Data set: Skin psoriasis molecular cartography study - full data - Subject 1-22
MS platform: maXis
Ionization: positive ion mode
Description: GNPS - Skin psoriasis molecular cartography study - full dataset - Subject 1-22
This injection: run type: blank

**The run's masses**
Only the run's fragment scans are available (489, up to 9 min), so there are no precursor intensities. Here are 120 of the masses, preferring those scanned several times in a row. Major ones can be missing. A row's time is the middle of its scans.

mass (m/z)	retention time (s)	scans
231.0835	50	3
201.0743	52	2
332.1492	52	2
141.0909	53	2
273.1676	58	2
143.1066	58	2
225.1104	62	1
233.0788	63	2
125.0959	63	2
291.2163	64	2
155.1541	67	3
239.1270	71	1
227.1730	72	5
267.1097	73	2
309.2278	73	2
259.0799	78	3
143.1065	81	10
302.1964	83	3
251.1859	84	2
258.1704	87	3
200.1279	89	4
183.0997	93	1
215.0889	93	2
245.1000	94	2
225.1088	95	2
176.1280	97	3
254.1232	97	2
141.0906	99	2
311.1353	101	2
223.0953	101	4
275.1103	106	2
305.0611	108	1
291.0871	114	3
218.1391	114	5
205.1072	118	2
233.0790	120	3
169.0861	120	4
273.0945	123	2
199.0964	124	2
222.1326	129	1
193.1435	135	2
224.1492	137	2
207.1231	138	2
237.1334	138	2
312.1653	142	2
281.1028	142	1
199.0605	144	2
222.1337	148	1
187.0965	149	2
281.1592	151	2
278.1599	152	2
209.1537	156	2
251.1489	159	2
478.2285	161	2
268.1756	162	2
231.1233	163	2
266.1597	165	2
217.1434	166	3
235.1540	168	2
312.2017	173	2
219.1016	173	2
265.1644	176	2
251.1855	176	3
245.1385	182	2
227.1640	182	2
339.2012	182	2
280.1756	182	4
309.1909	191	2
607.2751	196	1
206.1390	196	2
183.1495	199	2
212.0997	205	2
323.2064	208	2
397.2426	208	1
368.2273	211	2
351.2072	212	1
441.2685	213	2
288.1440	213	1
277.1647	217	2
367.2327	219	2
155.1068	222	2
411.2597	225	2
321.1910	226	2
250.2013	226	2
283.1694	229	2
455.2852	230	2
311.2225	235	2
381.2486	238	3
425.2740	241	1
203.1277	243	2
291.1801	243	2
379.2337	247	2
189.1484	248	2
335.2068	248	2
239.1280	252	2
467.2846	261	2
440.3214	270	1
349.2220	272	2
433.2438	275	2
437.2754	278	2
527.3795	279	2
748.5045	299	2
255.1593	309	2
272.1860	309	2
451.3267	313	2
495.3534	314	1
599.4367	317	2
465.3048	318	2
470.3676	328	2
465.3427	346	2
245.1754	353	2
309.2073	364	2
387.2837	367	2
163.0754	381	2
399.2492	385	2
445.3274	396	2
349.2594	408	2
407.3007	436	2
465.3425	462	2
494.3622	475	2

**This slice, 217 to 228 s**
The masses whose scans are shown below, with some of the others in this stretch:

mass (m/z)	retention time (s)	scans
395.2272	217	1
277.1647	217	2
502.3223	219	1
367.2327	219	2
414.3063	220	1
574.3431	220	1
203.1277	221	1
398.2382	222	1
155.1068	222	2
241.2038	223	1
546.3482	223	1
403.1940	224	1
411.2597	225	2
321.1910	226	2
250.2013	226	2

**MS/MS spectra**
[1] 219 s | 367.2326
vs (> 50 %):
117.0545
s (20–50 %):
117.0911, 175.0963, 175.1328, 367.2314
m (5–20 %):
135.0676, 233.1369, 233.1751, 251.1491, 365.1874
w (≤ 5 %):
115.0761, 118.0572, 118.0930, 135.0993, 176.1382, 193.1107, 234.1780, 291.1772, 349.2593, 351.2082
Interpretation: Ion formula C17H35O8+; adduct and structure open.
Peak assignments:
  m/z 115.0761 C6H11O2+
  m/z 117.0545 C5H9O3+
  m/z 117.0911 C6H13O2+
  m/z 175.0963 C8H15O4+
  m/z 175.1328 C9H19O3+
  m/z 233.1369 C11H21O5+
  m/z 233.1751 C12H25O4+
  m/z 251.1491 C11H23O6+
  m/z 367.2314 precursor

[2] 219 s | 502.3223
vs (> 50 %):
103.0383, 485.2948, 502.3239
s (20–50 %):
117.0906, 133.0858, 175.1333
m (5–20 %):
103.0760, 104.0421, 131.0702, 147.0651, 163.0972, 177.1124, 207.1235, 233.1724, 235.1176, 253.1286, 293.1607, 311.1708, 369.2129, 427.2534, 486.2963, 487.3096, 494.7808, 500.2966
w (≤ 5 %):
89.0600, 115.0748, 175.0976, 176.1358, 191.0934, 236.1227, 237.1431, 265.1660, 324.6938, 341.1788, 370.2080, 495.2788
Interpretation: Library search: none. No confident formula. Precursor loses NH3 to 485.2948. By mass alone: 103.0760 C5H11O2+, 103.0383 C4H7O3+, 89.0600 C4H9O2+.

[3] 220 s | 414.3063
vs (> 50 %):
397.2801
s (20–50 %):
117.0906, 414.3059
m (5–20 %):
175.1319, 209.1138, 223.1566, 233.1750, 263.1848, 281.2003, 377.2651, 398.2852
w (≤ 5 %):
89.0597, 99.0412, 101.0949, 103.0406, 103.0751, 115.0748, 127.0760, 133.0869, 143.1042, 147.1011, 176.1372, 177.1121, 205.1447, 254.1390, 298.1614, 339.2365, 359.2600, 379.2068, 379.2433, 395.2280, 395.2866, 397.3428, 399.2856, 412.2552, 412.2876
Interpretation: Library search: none. No confident formula. Precursor loses NH3 to 397.2801.

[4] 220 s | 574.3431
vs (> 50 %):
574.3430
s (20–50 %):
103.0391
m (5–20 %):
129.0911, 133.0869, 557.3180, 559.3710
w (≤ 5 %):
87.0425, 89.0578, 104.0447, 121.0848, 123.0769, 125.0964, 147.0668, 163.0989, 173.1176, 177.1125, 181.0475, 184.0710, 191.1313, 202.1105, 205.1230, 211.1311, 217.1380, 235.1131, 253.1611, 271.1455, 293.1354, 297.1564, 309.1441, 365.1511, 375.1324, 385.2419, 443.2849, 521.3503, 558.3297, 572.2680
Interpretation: Ion formula probably C25H52NO13+.
Peak assignments:
  m/z 103.0391 C4H7O3+
  m/z 121.0848 C5H13O3+
  m/z 125.0964 C8H13O+
  m/z 129.0911 C7H13O2+
  m/z 133.0869 C6H13O3+
  m/z 147.0668 C9H9NO+•
  m/z 173.1176 C9H17O3+
  m/z 177.1125 C8H17O4+
  m/z 205.1230 C13H17O2+
  m/z 211.1311 C12H19O3+
  m/z 235.1131 C17H15O+
  m/z 385.2419 C17H37O9+
  m/z 443.2849 C20H43O10+
  m/z 557.3180 C25H49O13+
  m/z 574.3430 precursor

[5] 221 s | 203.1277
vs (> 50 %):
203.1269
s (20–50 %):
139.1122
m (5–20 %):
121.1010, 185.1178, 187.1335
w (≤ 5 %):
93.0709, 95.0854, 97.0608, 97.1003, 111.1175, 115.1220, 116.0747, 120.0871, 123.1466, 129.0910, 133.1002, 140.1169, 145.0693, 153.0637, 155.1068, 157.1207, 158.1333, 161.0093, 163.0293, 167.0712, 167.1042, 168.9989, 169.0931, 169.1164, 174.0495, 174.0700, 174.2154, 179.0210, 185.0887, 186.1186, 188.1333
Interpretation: Likely formula C10H18O4 ([M+H]+, ion C10H19O4+). Likely class: Fatty Acyls.
Peak assignments:
  m/z 93.0709 C7H9+
  m/z 95.0854 C7H11+
  m/z 97.1003 C7H13+
  m/z 111.1175 C8H15+
  m/z 121.1010 C9H13+
  m/z 129.0910 C7H13O2+
  m/z 139.1122 C9H15O+
  m/z 155.1068 C9H15O2+
  m/z 185.1178 C10H17O3+
  m/z 203.1269 precursor
Structure candidates for C10H18O4 [M+H]+, most likely first:
  Sebacic acid, O=C(O)CCCCCCCCC(=O)O (48%)
  not listed (52%)

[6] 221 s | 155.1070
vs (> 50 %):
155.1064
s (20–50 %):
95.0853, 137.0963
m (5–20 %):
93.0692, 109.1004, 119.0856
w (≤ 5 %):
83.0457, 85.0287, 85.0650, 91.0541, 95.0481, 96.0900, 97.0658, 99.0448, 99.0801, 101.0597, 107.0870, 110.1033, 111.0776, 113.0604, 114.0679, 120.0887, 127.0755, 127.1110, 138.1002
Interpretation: Likely formula C9H14O2 ([M+H]+, ion C9H15O2+).
Peak assignments:
  m/z 85.0287 C4H5O2+
  m/z 91.0541 C7H7+
  m/z 93.0692 C7H9+
  m/z 95.0481 C6H7O+
  m/z 95.0853 C7H11+
  m/z 99.0448 C5H7O2+
  m/z 99.0801 C6H11O+
  m/z 101.0597 C5H9O2+
  m/z 109.1004 C8H13+
  m/z 113.0604 C6H9O2+
  m/z 119.0856 C9H11+
  m/z 127.1110 C8H15O+
  m/z 137.0963 C9H13O+
  m/z 155.1064 precursor
Structure candidates for C9H14O2 [M+H]+, most likely first:
  5-pent-1-enyloxolan-2-one, CCCC=CC1CCC(=O)O1 (14%)
  5-(3-methylbut-1-enyl)oxolan-2-one, CC(C)C=CC1CCC(=O)O1 (4%)
  not listed (82%)

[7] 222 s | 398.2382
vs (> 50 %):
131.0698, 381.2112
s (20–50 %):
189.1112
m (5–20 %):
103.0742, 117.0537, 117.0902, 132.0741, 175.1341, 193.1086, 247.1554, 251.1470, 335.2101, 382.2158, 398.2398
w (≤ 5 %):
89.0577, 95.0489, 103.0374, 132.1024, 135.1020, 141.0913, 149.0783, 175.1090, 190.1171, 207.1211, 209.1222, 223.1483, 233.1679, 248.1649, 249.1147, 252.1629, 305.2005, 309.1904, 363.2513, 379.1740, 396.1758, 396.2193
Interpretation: Ion formula probably C17H36NO9+. Another ion of the same compound would help confirm this.
Peak assignments:
  m/z 103.0742 C5H11O2+
  m/z 117.0537 C5H9O3+
  m/z 117.0902 C6H13O2+
  m/z 131.0698 C6H11O3+
  m/z 175.1341 C9H19O3+
  m/z 189.1112 C9H17O4+
  m/z 247.1554 C12H23O5+
  m/z 251.1470 C11H23O6+
  m/z 381.2112 C17H33O9+
  m/z 398.2398 precursor

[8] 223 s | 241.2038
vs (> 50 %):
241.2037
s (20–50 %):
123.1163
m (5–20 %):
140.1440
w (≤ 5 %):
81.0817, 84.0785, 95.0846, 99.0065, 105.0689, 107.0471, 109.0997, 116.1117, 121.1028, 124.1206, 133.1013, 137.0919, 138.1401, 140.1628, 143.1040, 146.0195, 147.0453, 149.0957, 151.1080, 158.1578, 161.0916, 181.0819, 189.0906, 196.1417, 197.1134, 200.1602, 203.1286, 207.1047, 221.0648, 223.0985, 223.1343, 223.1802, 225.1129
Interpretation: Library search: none. No confident formula. By mass alone: 140.1440 C9H18N+.

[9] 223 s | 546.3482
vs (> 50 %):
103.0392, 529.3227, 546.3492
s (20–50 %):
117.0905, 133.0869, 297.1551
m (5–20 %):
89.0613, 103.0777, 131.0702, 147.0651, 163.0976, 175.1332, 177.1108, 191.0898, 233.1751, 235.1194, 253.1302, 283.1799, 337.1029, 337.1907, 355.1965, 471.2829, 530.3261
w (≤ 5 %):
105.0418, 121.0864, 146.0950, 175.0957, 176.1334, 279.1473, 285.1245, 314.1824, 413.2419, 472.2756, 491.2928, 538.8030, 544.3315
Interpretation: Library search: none. Tentative formulas, best first: C24H52NO12+, score 0.52. Top candidate: [M+NH4]+ of C24H48O12. Under C24H52NO12+: assigned product ions: 529.3227 C24H49O12+, 472.2756 C20H42NO11+, 355.1965 C15H31O9+, 314.1824 C12H28NO8+, 297.1551 C12H25O8+, 233.1751 C12H25O4+, 191.0898 C8H15O5+, 177.1108 C8H17O4+, 175.1332 C9H19O3+, 175.0957 C8H15O4+, 147.0651 C6H11O4+, 133.0869 C6H13O3+, 131.0702 C6H11O3+, 121.0864 C5H13O3+, 117.0905 C6H13O2+, 103.0392 C4H7O3+. Precursor loses NH3 to 529.3227.

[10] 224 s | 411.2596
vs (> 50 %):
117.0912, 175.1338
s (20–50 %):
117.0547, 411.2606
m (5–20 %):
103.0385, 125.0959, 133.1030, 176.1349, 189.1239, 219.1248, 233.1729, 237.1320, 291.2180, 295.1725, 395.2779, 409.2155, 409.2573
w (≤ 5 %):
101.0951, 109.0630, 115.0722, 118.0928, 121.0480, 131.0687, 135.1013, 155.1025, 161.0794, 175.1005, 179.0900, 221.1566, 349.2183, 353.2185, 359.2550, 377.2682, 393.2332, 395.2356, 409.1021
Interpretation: Ion formula probably C19H39O9+.
Peak assignments:
  m/z 103.0385 C4H7O3+
  m/z 117.0547 C5H9O3+
  m/z 117.0912 C6H13O2+
  m/z 125.0959 C8H13O+
  m/z 175.1338 C9H19O3+
  m/z 233.1729 C12H25O4+
  m/z 237.1320 C10H21O6+
  m/z 291.2180 C15H31O5+
  m/z 411.2606 precursor

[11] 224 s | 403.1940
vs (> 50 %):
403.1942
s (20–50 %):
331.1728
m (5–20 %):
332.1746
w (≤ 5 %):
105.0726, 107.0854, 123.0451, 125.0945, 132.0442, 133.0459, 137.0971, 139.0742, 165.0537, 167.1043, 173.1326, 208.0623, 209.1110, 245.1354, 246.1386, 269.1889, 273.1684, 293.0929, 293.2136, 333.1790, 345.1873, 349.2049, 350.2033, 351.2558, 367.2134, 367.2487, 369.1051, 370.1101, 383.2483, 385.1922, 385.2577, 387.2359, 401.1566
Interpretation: Likely formula C17H32O9 ([M+Na]+, ion C17H32NaO9+). This scan alone may not settle the call.
Peak assignments:
  m/z 245.1354 C10H22NaO5+
  m/z 345.1873 C15H30NaO7+
  m/z 403.1942 precursor
Structure candidates for C17H32O9 [M+Na]+, most likely first:
  C=CCOCCOCCOCCOCCOCCOCCOCC(=O)O (15%)
  C=COCCOCCOCCOCCOCCOCCOCCC(=O)O (9%)
  C=CC(=O)OCCOCCOCCOCCOCCOCCOCCO (3%)
  not listed (73%)

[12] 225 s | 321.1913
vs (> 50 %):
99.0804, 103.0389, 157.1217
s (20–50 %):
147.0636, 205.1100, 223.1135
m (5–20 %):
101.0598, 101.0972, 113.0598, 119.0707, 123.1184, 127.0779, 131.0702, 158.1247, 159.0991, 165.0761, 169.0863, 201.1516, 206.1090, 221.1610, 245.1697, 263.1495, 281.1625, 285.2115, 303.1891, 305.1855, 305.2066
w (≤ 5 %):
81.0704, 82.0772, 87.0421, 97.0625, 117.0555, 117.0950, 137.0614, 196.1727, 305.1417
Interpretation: Ion formula probably C15H29O7+.
Peak assignments:
  m/z 81.0704 C6H9+
  m/z 99.0804 C6H11O+
  m/z 101.0598 C5H9O2+
  m/z 101.0972 C6H13O+
  m/z 103.0389 C4H7O3+
  m/z 113.0598 C6H9O2+
  m/z 117.0555 C5H9O3+
  m/z 119.0707 C5H11O3+
  m/z 131.0702 C6H11O3+
  m/z 157.1217 C9H17O2+
  m/z 165.0761 C6H13O5+
  m/z 169.0863 C9H13O3+
  m/z 263.1495 C12H23O6+

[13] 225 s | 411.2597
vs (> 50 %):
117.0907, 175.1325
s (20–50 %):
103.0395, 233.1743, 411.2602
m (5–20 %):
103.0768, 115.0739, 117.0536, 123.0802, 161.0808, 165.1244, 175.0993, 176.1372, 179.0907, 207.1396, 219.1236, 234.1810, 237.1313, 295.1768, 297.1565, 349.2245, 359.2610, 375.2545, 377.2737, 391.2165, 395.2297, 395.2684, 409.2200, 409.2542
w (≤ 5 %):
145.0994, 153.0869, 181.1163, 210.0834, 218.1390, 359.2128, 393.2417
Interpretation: Ion formula probably C19H39O9+.
Peak assignments:
  m/z 103.0395 C4H7O3+
  m/z 117.0536 C5H9O3+
  m/z 117.0907 C6H13O2+
  m/z 123.0802 C8H11O+
  m/z 161.0808 C7H13O4+
  m/z 175.1325 C9H19O3+
  m/z 179.0907 C7H15O5+
  m/z 219.1236 C10H19O5+
  m/z 233.1743 C12H25O4+
  m/z 237.1313 C10H21O6+
  m/z 295.1768 C13H27O7+
  m/z 349.2245 C17H33O7+
  m/z 395.2297 C18H35O9+
  m/z 411.2602 precursor

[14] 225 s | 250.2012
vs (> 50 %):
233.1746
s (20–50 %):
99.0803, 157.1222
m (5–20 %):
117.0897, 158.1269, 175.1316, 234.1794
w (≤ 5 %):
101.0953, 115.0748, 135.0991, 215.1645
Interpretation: Likely formula C12H24O4 ([M+NH4]+, ion C12H28NO4+).
Peak assignments:
  m/z 99.0803 C6H11O+
  m/z 115.0748 C6H11O2+
  m/z 117.0897 C6H13O2+
  m/z 157.1222 C9H17O2+
  m/z 175.1316 C9H19O3+
  m/z 233.1746 C12H25O4+

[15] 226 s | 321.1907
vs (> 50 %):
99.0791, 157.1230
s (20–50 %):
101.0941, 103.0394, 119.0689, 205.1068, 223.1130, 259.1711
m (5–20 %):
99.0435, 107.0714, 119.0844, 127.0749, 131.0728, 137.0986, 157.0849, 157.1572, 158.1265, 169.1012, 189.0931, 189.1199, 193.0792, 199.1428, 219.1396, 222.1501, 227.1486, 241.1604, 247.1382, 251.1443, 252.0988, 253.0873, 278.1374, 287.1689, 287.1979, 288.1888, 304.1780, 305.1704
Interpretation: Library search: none. Tentative formulas, best first: C15H29O7+, score 0.43. By mass alone: 157.1230 C9H17O2+, 103.0394 C4H7O3+.

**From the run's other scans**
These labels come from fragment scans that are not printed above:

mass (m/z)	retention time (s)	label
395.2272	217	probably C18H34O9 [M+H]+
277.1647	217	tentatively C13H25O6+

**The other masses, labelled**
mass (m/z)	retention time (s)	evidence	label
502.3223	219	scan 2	unassigned
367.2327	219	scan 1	C17H35O8+
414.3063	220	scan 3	unassigned
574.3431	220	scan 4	tentatively C25H52NO13+
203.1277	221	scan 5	probably C10H18O4 [M+H]+
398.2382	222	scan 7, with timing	probably [M+NH4]+ of the molecule that gives 403.1940 (C17H32O9)
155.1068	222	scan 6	probably C9H14O2 [M+H]+
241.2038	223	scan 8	unassigned
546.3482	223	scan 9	unassigned
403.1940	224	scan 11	probably C17H32O9 [M+Na]+
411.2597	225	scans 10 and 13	tentatively C19H39O9+
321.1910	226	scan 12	tentatively C15H29O7+
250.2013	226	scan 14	probably C12H24O4 [M+NH4]+

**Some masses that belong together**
- At 224 s, 2 masses probably come from one molecule, C17H32O9: 403.1940 [M+Na]+ and 398.2382 [M+NH4]+.